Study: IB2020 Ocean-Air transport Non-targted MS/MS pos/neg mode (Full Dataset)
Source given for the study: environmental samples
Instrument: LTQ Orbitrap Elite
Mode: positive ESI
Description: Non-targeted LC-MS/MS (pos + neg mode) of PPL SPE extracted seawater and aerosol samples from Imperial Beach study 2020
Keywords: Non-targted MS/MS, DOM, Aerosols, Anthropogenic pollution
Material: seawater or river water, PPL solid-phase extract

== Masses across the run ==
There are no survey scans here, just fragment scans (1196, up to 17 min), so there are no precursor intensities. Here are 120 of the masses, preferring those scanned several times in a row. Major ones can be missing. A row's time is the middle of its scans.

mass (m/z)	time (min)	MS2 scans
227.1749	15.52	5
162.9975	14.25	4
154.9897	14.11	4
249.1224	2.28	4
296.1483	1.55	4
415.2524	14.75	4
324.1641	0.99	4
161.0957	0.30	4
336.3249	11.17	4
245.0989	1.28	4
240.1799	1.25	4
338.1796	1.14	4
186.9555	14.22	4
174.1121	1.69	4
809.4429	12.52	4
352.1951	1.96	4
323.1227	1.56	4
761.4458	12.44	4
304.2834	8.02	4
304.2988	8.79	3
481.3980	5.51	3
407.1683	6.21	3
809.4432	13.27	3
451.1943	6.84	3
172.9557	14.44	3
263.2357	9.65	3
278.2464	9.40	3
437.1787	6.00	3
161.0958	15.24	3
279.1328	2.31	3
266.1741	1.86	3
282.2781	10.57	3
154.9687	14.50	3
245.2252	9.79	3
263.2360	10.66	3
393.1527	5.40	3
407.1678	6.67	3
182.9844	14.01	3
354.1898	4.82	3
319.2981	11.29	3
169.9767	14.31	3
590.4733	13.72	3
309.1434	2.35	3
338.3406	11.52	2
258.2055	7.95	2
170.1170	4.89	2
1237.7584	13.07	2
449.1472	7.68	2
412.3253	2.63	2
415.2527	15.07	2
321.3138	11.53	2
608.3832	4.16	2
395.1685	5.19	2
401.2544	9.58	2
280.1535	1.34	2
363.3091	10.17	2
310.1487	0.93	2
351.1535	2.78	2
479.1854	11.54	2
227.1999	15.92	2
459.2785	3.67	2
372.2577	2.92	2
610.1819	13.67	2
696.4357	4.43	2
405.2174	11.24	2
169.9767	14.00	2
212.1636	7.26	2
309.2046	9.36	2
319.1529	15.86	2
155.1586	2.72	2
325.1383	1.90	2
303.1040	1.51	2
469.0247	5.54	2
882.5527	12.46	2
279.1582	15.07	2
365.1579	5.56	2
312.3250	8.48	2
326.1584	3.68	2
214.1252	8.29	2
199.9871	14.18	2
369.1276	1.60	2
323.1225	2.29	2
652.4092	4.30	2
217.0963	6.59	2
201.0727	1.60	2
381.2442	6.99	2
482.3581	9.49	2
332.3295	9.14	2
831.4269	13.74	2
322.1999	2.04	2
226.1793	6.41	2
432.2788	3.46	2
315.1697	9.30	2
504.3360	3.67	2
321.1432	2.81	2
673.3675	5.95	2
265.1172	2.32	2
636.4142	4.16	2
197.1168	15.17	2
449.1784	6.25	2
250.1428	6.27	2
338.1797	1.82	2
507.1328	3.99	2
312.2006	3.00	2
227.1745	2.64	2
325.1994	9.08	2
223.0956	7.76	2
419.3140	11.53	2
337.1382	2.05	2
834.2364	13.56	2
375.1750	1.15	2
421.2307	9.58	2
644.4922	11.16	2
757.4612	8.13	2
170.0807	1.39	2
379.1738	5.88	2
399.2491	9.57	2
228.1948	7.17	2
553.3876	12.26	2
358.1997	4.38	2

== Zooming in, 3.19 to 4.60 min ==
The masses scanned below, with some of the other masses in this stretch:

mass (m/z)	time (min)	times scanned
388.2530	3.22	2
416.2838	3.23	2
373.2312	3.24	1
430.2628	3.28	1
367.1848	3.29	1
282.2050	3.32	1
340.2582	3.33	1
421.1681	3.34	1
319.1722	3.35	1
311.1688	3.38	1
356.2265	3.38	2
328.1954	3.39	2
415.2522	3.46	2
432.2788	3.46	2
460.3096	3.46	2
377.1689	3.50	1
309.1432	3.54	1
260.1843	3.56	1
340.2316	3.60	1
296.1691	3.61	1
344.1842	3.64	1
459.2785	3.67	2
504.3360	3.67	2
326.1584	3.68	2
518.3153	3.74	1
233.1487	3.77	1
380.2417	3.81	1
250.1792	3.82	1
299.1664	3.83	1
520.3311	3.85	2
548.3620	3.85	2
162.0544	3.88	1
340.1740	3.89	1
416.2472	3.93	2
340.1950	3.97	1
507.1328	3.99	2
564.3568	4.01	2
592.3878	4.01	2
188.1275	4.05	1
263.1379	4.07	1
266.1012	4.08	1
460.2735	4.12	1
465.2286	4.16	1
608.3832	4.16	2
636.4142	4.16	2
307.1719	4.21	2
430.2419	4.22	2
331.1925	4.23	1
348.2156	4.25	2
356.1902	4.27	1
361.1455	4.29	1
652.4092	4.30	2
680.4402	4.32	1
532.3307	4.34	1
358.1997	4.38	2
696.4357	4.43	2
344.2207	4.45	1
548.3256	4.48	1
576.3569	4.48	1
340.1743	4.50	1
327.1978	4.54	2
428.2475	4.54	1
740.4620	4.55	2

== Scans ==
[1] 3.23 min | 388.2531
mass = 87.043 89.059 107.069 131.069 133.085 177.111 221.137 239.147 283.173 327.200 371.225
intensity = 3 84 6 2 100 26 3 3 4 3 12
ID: [M+NH4]+ of C16H34O9, probably Octaethylene glycol, OCCOCCOCCOCCOCCOCCOCCOCCO.
Peak formulas, by exact mass: 89.059 C4H9O2+ (*CCOCCO); 107.069 C4H11O3+ (*OCCOCCO); 133.085 C6H13O3+ (*CCOCCOCCO); 177.111 C8H17O4+ (*CCOCCOCCOCCO); 371.225 C16H35O9+ loss of NH3
Chance of each structure for C16H34O9 [M+NH4]+: Octaethylene glycol, OCCOCCOCCOCCOCCOCCOCCOCCO 0.89; none of these 0.11

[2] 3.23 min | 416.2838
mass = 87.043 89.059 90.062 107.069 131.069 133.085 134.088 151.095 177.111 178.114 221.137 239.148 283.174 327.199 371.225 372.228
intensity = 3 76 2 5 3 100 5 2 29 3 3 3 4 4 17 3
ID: C18H42NO9+; most likely C18H38O9 as [M+NH4]+. No structure assigned. Class: Organooxygen compounds.
Peak formulas, by exact mass: 89.059 C4H9O2+; 107.069 C4H11O3+; 133.085 C6H13O3+; 177.111 C8H17O4+; 283.174 C12H27O7+ loss of C6H15NO2; 327.199 C14H31O8+ loss of C4H11NO; 371.225 C16H35O9+ loss of C2H7N
Chance of each structure for C18H38O9 [M+NH4]+: 3,6,9,12,15,18,21,24-octaoxahexacosan-1-ol, CCOCCOCCOCCOCCOCCOCCOCCOCCO 0.41; none of these 0.59

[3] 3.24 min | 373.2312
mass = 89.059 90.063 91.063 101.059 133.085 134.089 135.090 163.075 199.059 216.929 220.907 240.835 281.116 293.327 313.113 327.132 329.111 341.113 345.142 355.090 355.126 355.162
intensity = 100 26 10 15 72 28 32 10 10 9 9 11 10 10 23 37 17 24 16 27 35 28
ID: Tentative composition C18H33N2O6+. This scan alone may not settle the call.

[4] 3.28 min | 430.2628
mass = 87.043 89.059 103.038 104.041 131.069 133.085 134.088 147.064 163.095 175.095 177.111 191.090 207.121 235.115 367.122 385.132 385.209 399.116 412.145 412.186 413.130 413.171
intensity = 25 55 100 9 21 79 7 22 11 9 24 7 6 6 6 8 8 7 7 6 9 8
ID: C18H40NO10+; most likely C18H36O10 as [M+NH4]+. No structure assigned.
Peak formulas, by exact mass: 87.043 C4H7O2+; 89.059 C4H9O2+; 103.038 C4H7O3+; 131.069 C6H11O3+; 133.085 C6H13O3+; 147.064 C6H11O4+; 163.095 C7H15O4+; 175.095 C8H15O4+; 177.111 C8H17O4+; 191.090 C8H15O5+; 207.121 C9H19O5+; 235.115 C10H19O6+
Chance of each structure for C18H36O10 [M+NH4]+: CCOC(=O)COCCOCCOCCOCCOCCOCCOCCO 0.35; COC(=O)CCOCCOCCOCCOCCOCCOCCOCCO 0.13; none of these 0.52

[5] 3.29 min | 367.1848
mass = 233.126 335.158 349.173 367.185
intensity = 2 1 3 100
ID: C18H27N2O6+; most likely C18H26N2O6 as [M+H]+. No structure assigned.
Peak formulas, by exact mass: 233.126 C13H17N2O2+ loss of C5H10O4; 335.158 C17H23N2O5+ loss of CH4O; 349.173 C18H25N2O5+ loss of H2O; 367.185 precursor
Chance of each structure for C18H26N2O6 [M+H]+: CC1(C)CCN2c3c(cccc31)N(CC(O)C(O)C(O)CO)C(=O)C2O 0.08; COc1cc(CCCN2C(=O)C(=O)NCC2C(C)O)cc(OC)c1OC 0.04; none of these 0.88

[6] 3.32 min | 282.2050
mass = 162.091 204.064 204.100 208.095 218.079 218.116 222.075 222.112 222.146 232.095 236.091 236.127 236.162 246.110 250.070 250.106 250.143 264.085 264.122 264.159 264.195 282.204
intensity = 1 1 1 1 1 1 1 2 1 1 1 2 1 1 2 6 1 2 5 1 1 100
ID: Tentative composition C16H28NO3+. The call may need more than this one scan.

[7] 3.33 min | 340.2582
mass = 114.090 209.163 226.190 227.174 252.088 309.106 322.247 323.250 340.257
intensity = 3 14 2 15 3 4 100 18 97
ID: [M+H]+ of C18H33N3O3, probably O=C1CCCCCNC(=O)CCCCCNC(=O)CCCCCN1.
Peak formulas, by exact mass: 209.163 C12H21N2O+ loss of C6H13NO2; 227.174 C12H23N2O2+ loss of C6H11NO; 322.247 C18H32N3O2+ loss of H2O; 340.257 precursor
Chance of each structure for C18H33N3O3 [M+H]+: O=C1CCCCCNC(=O)CCCCCNC(=O)CCCCCN1 0.75; none of these 0.25

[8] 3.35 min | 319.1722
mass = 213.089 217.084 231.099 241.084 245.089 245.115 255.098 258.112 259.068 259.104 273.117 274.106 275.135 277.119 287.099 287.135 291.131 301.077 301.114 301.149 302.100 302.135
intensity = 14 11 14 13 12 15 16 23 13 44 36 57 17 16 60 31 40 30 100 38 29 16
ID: Probably not a sample metabolite as such: calcium adduct ion, CaC13H31N2O2S+.

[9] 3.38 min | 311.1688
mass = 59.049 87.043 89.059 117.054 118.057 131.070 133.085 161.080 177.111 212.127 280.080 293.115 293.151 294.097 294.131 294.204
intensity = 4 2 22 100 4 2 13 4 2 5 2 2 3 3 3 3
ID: [M+H]+ of C13H26O8; best candidate, uncertain: COC(=O)COCCOCCOCCOCCOCCO.
Peak formulas, by exact mass: 59.049 C3H7O+; 89.059 C4H9O2+; 117.054 C5H9O3+ loss of C8H18O5; 133.085 C6H13O3+ loss of C7H14O5
Chance of each structure for C13H26O8 [M+H]+: COC(=O)COCCOCCOCCOCCOCCO 0.62; none of these 0.38

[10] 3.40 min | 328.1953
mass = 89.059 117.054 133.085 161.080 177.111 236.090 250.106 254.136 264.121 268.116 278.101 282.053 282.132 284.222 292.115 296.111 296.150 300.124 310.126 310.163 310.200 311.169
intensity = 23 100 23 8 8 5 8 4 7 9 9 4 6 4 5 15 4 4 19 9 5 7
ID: Elutes with scan 9, and the two masses fit one molecule, C13H26O8, as [M+H]+ there and [M+NH4]+ here. Going by this scan only: [M+NH4]+ of C13H26O8, probably O=COCCOCCOCCOCCOCCOCCO. This scan alone may not settle the call.
Peak formulas, by exact mass: 89.059 C4H9O2+ (*CCOCCO); 117.054 C5H9O3+; 133.085 C6H13O3+ (*CCOCCOCCO); 161.080 C7H13O4+; 177.111 C8H17O4+ (*CCOCCOCCOCCO)
Chance of each structure for C13H26O8 [M+NH4]+: O=COCCOCCOCCOCCOCCOCCO 0.70; none of these 0.30

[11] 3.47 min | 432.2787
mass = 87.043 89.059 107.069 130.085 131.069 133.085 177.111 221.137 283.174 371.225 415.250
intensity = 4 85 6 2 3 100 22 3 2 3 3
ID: [M+NH4]+ of C18H38O10, probably Nonaethylene glycol, OCCOCCOCCOCCOCCOCCOCCOCCOCCO.
Peak formulas, by exact mass: 89.059 C4H9O2+ (*CCOCCO); 107.069 C4H11O3+ (*OCCOCCO); 133.085 C6H13O3+ (*CCOCCOCCO); 177.111 C8H17O4+ (*CCOCCOCCOCCO)
Chance of each structure for C18H38O10 [M+NH4]+: Nonaethylene glycol, OCCOCCOCCOCCOCCOCCOCCOCCOCCO 0.88; none of these 0.12

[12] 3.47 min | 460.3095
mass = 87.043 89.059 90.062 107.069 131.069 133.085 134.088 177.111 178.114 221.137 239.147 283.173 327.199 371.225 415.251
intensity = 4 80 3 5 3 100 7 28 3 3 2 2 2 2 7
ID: [M+NH4]+ of C20H42O10; best candidate, uncertain: PEG-10EO, CCOCCOCCOCCOCCOCCOCCOCCOCCOCCO.
Peak formulas, by exact mass: 87.043 C4H7O2+; 89.059 C4H9O2+; 107.069 C4H11O3+; 133.085 C6H13O3+; 177.111 C8H17O4+; 415.251 C18H39O10+ loss of C2H7N
Chance of each structure for C20H42O10 [M+NH4]+: PEG-10EO, CCOCCOCCOCCOCCOCCOCCOCCOCCOCCO 0.55; none of these 0.45

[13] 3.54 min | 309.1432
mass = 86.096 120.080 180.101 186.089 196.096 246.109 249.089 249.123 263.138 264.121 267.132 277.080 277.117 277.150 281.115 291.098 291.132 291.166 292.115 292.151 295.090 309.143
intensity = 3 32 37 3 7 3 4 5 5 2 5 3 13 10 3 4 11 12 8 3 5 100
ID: C15H21N2O5+; most likely C15H20N2O5 as [M+H]+. No structure assigned.
Peak formulas, by exact mass: 86.096 C5H12N+; 120.080 C8H10N+ loss of C7H11NO5; 180.101 C10H14NO2+ loss of C5H7NO3; 186.089 C12H12NO+ loss of C3H9NO4; 196.096 C10H14NO3+ loss of C5H7NO2; 263.138 C14H19N2O3+ loss of CH2O2; 264.121 C14H18NO4+ loss of CH3NO; 267.132 C13H19N2O4+ loss of C2H2O; 277.117 C14H17N2O4+ loss of CH4O; 291.132 C15H19N2O4+ loss of H2O; 292.115 C15H18NO5+ loss of NH3; 309.143 precursor
Chance of each structure for C15H20N2O5 [M+H]+: COC(=O)C(Cc1ccccc1)NC(=O)CCC(N)C(=O)O (in silico) 0.15; none of these 0.85

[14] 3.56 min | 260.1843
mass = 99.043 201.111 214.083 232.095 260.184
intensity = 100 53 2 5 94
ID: Ion formula C13H26NO4+; adduct and structure open.
Peak formulas, by exact mass: 99.043 C5H7O2+ loss of C8H19NO2; 201.111 C10H17O4+ loss of C3H9N; 260.184 precursor
Chance of each structure for C13H26NO4 [M]+: [4-carboxy-3-(3-methylbutanoyloxy)butyl]-trimethylazanium, CC(C)CC(=O)OC(CC[N+](C)(C)C)CC(=O)O 0.08; (4-carboxy-3-pentanoyloxybutyl)-trimethylazanium, CCCCC(=O)OC(CC[N+](C)(C)C)CC(=O)O 0.05; none of these 0.87

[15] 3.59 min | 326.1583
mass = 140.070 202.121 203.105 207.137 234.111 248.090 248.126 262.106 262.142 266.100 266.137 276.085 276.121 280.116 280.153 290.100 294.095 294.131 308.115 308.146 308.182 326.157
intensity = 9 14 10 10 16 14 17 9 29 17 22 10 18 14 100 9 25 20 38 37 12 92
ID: C16H24NO6+; most likely C16H23NO6 as [M+H]+. No structure assigned. Class: Carboxylic acids and derivatives.
Peak formulas, by exact mass: 140.070 C7H10NO2+ loss of C9H14O4; 202.121 C13H16NO+ loss of C3H8O5; 203.105 C13H15O2+ loss of C3H9NO4; 207.137 C13H19O2+ loss of C3H5NO4; 234.111 C13H16NO3+ loss of C3H8O3; 248.090 C13H14NO4+; 248.126 C14H18NO3+ loss of C2H6O3; 262.106 C14H16NO4+; 262.142 C15H20NO3+ loss of CH2O2 + H2O; 266.100 C13H16NO5+ loss of C3H8O; 266.137 C14H20NO4+ loss of C2H4O2; 276.121 C15H18NO4+; 280.116 C14H18NO5+ loss of C2H6O; 280.153 C15H22NO4+ loss of CH2O2; 294.131 C15H20NO5+ loss of CH4O; 308.146 C16H22NO5+ loss of H2O; 326.157 precursor
Chance of each structure for C16H23NO6 [M+H]+: COC(=O)CC1C(C(C)=CC=CC(C)C(=O)O)CNC1C(=O)O (in silico) 0.09; CC(=CC=CC(C)(C)C(=O)O)C1CNC(C(=O)O)C1CC(=O)O 0.06; COC(=O)C(C)C=CC=C(C)C1CNC(C(=O)O)C1CC(=O)O (in silico) 0.03; none of these 0.82

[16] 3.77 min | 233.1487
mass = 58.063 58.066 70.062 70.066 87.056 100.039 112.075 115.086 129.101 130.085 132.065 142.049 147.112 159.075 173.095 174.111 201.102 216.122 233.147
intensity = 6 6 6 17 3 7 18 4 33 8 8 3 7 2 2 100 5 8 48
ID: Ion formula C10H21N2O4+; adduct and structure open. Class: Carboxylic acids and derivatives.
Peak formulas, by exact mass: 100.039 C4H6NO2+ loss of C6H15NO2; 112.075 C6H10NO+ loss of C4H11NO3; 129.101 C6H13N2O+ loss of C4H8O3; 130.085 C6H12NO2+ loss of C4H9NO2; 132.065 C5H10NO3+ loss of C5H11NO; 147.112 C6H15N2O2+ loss of C4H6O2; 174.111 C8H16NO3+ loss of C2H5NO; 216.122 C10H18NO4+ loss of NH3; 233.147 precursor

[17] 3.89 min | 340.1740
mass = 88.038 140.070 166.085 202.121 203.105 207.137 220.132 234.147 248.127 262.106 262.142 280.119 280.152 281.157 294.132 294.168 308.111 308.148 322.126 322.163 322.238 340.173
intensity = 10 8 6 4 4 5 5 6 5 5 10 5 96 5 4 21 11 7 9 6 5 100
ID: C17H26NO6+; most likely C17H25NO6 as [M+H]+. No structure assigned.
Peak formulas, by exact mass: 88.038 C3H6NO2+; 140.070 C7H10NO2+; 166.085 C9H12NO2+ loss of C8H14O4; 202.121 C13H16NO+ loss of C4H10O5; 203.105 C13H15O2+ loss of C4H11NO4; 207.137 C13H19O2+ loss of C4H7NO4; 220.132 C13H18NO2+ loss of C4H8O4; 234.147 C14H20NO2+ loss of C3H6O4; 248.127 C14H18NO3+ loss of C3H8O3; 262.106 C14H16NO4+; 262.142 C15H20NO3+ loss of C2H6O3; 280.152 C15H22NO4+ loss of C2H4O2; 294.168 C16H24NO4+ loss of CH2O2; 308.148 C16H22NO5+ loss of CH4O; 322.163 C17H24NO5+ loss of H2O; 340.173 precursor

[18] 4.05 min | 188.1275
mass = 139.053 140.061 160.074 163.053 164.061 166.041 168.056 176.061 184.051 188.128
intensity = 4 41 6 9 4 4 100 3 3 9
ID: Tentative composition C9H18NO3+. May be an in-source fragment.

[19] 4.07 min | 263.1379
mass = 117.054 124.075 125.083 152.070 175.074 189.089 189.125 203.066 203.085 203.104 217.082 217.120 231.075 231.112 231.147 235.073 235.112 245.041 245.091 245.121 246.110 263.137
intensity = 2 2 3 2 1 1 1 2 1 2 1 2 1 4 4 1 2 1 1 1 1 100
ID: Tentative composition C14H19N2O3+. This ion alone may not settle the call.
Peak formulas, by exact mass: 117.054 C5H9O3+ loss of C9H10N2; 124.075 C7H10NO+ loss of C7H9NO2; 152.070 C8H10NO2+ loss of C6H9NO; 175.074 C11H11O2+ loss of C3H8N2O; 189.089 C12H13O2+ loss of C2H6N2O; 189.125 C13H17O+ loss of CH2N2O2; 203.104 C13H15O2+ loss of CH4N2O; 231.112 C13H15N2O2+ loss of CH4O; 246.110 C14H16NO3+ loss of NH3; 263.137 precursor

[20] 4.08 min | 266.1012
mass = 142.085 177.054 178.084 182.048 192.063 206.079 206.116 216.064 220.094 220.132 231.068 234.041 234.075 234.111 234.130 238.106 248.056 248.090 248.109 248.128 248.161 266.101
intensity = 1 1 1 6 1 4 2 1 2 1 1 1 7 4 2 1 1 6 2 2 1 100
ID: Tentative composition C13H16NO5+.
Peak formulas, by exact mass: 142.085 C7H12NO2+ loss of C6H4O3; 177.054 C10H9O3+ loss of C3H7NO2; 178.084 C10H12NO2+ loss of C3H4O3; 192.063 C10H10NO3+ loss of C3H6O2; 206.079 C11H12NO3+ loss of C2H4O2; 216.064 C12H10NO3+; 220.094 C12H14NO3+ loss of CH2O2; 234.075 C12H12NO4+ loss of CH4O; 238.106 C12H16NO4+ loss of CO; 248.090 C13H14NO4+ loss of H2O; 266.101 precursor

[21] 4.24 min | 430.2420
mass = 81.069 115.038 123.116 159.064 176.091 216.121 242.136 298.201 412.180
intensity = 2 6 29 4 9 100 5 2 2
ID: [M+H]+ of C21H35NO8, probably COC(=O)CCC(=O)OCCN1C(C)(C)CC(OC(=O)CCC(=O)OC)CC1(C)C. Class: Carboxylic acids and derivatives.
Peak formulas, by exact mass: 115.038 C5H7O3+ (*C(=O)CCC(=O)OC); 123.116 C9H15+; 159.064 C7H11O4+ (*CCOC(=O)CCC(=O)OC); 176.091 C7H14NO4+; 216.121 C10H18NO4+
Chance of each structure for C21H35NO8 [M+H]+: COC(=O)CCC(=O)OCCN1C(C)(C)CC(OC(=O)CCC(=O)OC)CC1(C)C 0.76; none of these 0.24

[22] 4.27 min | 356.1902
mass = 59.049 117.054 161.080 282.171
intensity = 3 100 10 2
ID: [M+NH4]+ of C14H26O9; best candidate, uncertain: COC(=O)COCCOCCOCCOCCOCC(=O)OC.
Peak formulas, by exact mass: 117.054 C5H9O3+; 161.080 C7H13O4+ loss of C7H17NO5
Chance of each structure for C14H26O9 [M+NH4]+: COC(=O)COCCOCCOCCOCCOCC(=O)OC 0.64; O=C(O)CCOCCOCCOCCOCCOCCC(=O)O 0.09; none of these 0.27

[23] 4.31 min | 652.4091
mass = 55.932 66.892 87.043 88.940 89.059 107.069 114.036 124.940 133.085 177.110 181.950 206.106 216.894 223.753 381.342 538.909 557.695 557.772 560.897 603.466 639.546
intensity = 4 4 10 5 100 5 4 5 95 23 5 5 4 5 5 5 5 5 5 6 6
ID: Ion formula C28H62NO15+; adduct and structure open. This ion alone may not settle the call.
Peak formulas, by exact mass: 87.043 C4H7O2+; 89.059 C4H9O2+; 107.069 C4H11O3+; 133.085 C6H13O3+; 177.110 C8H17O4+

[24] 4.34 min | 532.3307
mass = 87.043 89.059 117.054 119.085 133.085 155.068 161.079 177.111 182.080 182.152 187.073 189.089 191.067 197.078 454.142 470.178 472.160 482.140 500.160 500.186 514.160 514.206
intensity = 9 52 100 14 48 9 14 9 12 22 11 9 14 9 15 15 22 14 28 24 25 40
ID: Tentative composition C23H50NO12+.
Peak formulas, by exact mass: 87.043 C4H7O2+; 89.059 C4H9O2+; 117.054 C5H9O3+; 119.085 C9H11+; 133.085 C6H13O3+; 155.068 C8H11O3+; 161.079 C7H13O4+; 177.111 C8H17O4+; 182.080 C9H12NO3+; 182.152 C11H20NO+; 189.089 C12H13O2+; 197.078 C10H13O4+

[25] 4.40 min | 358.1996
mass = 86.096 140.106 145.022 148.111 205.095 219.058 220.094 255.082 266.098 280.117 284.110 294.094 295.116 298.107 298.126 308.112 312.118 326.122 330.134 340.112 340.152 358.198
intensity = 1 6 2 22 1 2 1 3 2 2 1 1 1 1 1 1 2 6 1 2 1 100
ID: Ion formula C21H28NO4+; adduct and structure open. This scan alone may not settle the call.
Peak formulas, by exact mass: 86.096 C5H12N+; 140.106 C8H14NO+; 148.111 C10H14N+; 220.094 C12H14NO3+ loss of C9H14O; 358.198 precursor

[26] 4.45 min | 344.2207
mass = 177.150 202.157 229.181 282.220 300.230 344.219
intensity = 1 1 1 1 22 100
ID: C21H30NO3+; most likely C21H29NO3 as [M+H]+. No structure assigned.
Peak formulas, by exact mass: 202.157 C14H20N+ loss of C7H10O3; 300.230 C20H30NO+ loss of CO2; 344.219 precursor

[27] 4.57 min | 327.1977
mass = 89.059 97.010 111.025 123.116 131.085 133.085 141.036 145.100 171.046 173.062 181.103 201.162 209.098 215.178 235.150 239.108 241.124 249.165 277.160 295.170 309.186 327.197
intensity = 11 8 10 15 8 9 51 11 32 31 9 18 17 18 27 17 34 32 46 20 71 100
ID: Ion formula C18H31O3S+; adduct and structure open.
Peak formulas, by exact mass: 97.010 C5H5S+; 111.025 C6H7S+; 123.116 C9H15+; 131.085 C10H11+; 141.036 C7H9OS+ loss of C11H22O2; 145.100 C11H13+; 171.046 C8H11O2S+ loss of C10H20O; 173.062 C8H13O2S+ loss of C10H18O; 181.103 C11H17S+ loss of C7H14O3; 201.162 C15H21+; 209.098 C12H17OS+ loss of C6H14O2; 215.178 C16H23+; 235.150 C15H23S+ loss of C3H8O3; 239.108 C13H19O2S+ loss of C5H12O; 241.124 C13H21O2S+ loss of C5H10O; 249.165 C16H25S+ loss of C2H6O3; 277.160 C17H25OS+; 295.170 C17H27O2S+ loss of CH4O; 309.186 C18H29O2S+ loss of H2O; 327.197 precursor

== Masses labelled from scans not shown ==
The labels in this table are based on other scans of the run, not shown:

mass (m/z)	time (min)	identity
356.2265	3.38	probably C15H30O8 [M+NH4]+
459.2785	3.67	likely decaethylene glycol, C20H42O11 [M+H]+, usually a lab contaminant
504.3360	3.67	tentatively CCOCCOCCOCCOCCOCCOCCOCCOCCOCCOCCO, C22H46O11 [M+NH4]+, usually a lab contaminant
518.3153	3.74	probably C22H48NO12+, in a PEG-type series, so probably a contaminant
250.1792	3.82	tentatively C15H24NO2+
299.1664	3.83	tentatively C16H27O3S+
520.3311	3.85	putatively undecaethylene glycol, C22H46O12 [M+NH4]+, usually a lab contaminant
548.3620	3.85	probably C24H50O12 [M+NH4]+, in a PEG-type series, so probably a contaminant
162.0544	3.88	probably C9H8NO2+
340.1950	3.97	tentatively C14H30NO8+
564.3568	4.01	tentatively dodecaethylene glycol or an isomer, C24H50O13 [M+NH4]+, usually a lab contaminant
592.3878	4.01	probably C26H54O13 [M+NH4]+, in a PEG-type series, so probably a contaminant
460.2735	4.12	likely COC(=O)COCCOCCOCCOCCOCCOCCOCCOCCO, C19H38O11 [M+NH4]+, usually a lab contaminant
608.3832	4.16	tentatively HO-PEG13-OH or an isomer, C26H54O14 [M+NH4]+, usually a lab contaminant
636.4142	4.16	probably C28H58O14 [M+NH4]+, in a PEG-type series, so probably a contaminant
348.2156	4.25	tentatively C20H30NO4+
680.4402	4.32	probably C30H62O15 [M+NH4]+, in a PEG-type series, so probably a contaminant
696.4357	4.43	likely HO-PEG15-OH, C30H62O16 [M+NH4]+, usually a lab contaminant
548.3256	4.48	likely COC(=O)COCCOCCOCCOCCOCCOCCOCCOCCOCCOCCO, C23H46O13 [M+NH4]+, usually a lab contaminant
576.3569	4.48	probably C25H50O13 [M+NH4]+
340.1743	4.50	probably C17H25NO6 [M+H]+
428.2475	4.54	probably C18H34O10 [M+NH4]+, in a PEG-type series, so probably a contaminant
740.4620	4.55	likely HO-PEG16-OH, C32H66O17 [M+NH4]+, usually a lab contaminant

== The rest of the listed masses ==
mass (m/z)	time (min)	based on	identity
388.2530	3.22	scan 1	likely Octaethylene glycol, C16H34O9 [M+NH4]+, usually a lab contaminant
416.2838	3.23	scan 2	probably C18H38O9 [M+NH4]+, in a PEG-type series, so probably a contaminant
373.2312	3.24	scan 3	tentatively C18H33N2O6+
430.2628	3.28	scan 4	probably C18H36O10 [M+NH4]+, in a PEG-type series, so probably a contaminant
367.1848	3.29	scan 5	probably C18H26N2O6 [M+H]+
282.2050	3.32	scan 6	tentatively C16H28NO3+
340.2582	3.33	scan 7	likely O=C1CCCCCNC(=O)CCCCCNC(=O)CCCCCN1, C18H33N3O3 [M+H]+, usually a lab contaminant
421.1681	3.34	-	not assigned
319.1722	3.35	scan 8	probably a calcium adduct ion
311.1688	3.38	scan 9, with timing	tentatively COC(=O)COCCOCCOCCOCCOCCO, C13H26O8 [M+H]+, usually a lab contaminant, though it may just be [M+H]+ of the molecule that gives 328.1954 (likely O=COCCOCCOCCOCCOCCOCCO), usually a lab contaminant
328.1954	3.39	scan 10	likely O=COCCOCCOCCOCCOCCOCCO, C13H26O8 [M+NH4]+, usually a lab contaminant
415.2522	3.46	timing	probably [M+H]+ of the molecule that gives 432.2788 (likely Nonaethylene glycol), usually a lab contaminant
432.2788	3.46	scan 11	likely Nonaethylene glycol, C18H38O10 [M+NH4]+, usually a lab contaminant
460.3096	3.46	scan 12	tentatively PEG-10EO, C20H42O10 [M+NH4]+, usually a lab contaminant
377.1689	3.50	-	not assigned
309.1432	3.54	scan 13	probably C15H20N2O5 [M+H]+
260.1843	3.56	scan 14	C13H26NO4+
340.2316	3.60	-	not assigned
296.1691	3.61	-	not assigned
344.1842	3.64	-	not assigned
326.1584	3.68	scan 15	probably C16H23NO6 [M+H]+
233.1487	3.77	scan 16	C10H21N2O4+
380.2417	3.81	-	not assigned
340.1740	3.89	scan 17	probably C17H25NO6 [M+H]+
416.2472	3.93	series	likely a PEG-type polymer or detergent, one of a series 44.026 Da apart in neutral mass
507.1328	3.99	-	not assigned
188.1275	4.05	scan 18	tentatively C9H18NO3+
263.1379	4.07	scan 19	tentatively C14H19N2O3+
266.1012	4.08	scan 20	tentatively C13H16NO5+
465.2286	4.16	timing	probably [M+Na]+ of the molecule that gives 460.2735 (likely COC(=O)COCCOCCOCCOCCOCCOCCOCCOCCO), usually a lab contaminant
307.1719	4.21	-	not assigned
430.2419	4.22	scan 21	likely COC(=O)CCC(=O)OCCN1C(C)(C)CC(OC(=O)CCC(=O)OC)CC1(C)C, C21H35NO8 [M+H]+, usually a lab contaminant
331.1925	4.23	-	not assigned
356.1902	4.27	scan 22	tentatively COC(=O)COCCOCCOCCOCCOCC(=O)OC, C14H26O9 [M+NH4]+, usually a lab contaminant
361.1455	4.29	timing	probably [M+Na]+ of the molecule that gives 356.1902 (tentatively COC(=O)COCCOCCOCCOCCOCC(=O)OC), usually a lab contaminant
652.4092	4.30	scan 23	probably C28H62NO15+, in a PEG-type series, so probably a contaminant
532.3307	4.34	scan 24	tentatively C23H50NO12+
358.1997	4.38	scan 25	probably C21H28NO4+
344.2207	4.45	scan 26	probably C21H29NO3 [M+H]+
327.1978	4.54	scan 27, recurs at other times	C18H31O3S+ (perhaps background, or a peak's tail)

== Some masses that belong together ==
- At 3.46 min, 2 masses probably come from one molecule, likely Nonaethylene glycol (C18H38O10), usually a lab contaminant: 432.2788 [M+NH4]+ and 415.2522 [M+H]+.
- At 4.12 min, 2 masses probably come from one molecule, likely COC(=O)COCCOCCOCCOCCOCCOCCOCCOCCO (C19H38O11), usually a lab contaminant: 460.2735 [M+NH4]+ and 465.2286 [M+Na]+.
- At 4.27 min, 2 masses probably come from one molecule, tentatively COC(=O)COCCOCCOCCOCCOCC(=O)OC (C14H26O9), usually a lab contaminant: 356.1902 [M+NH4]+ and 361.1455 [M+Na]+.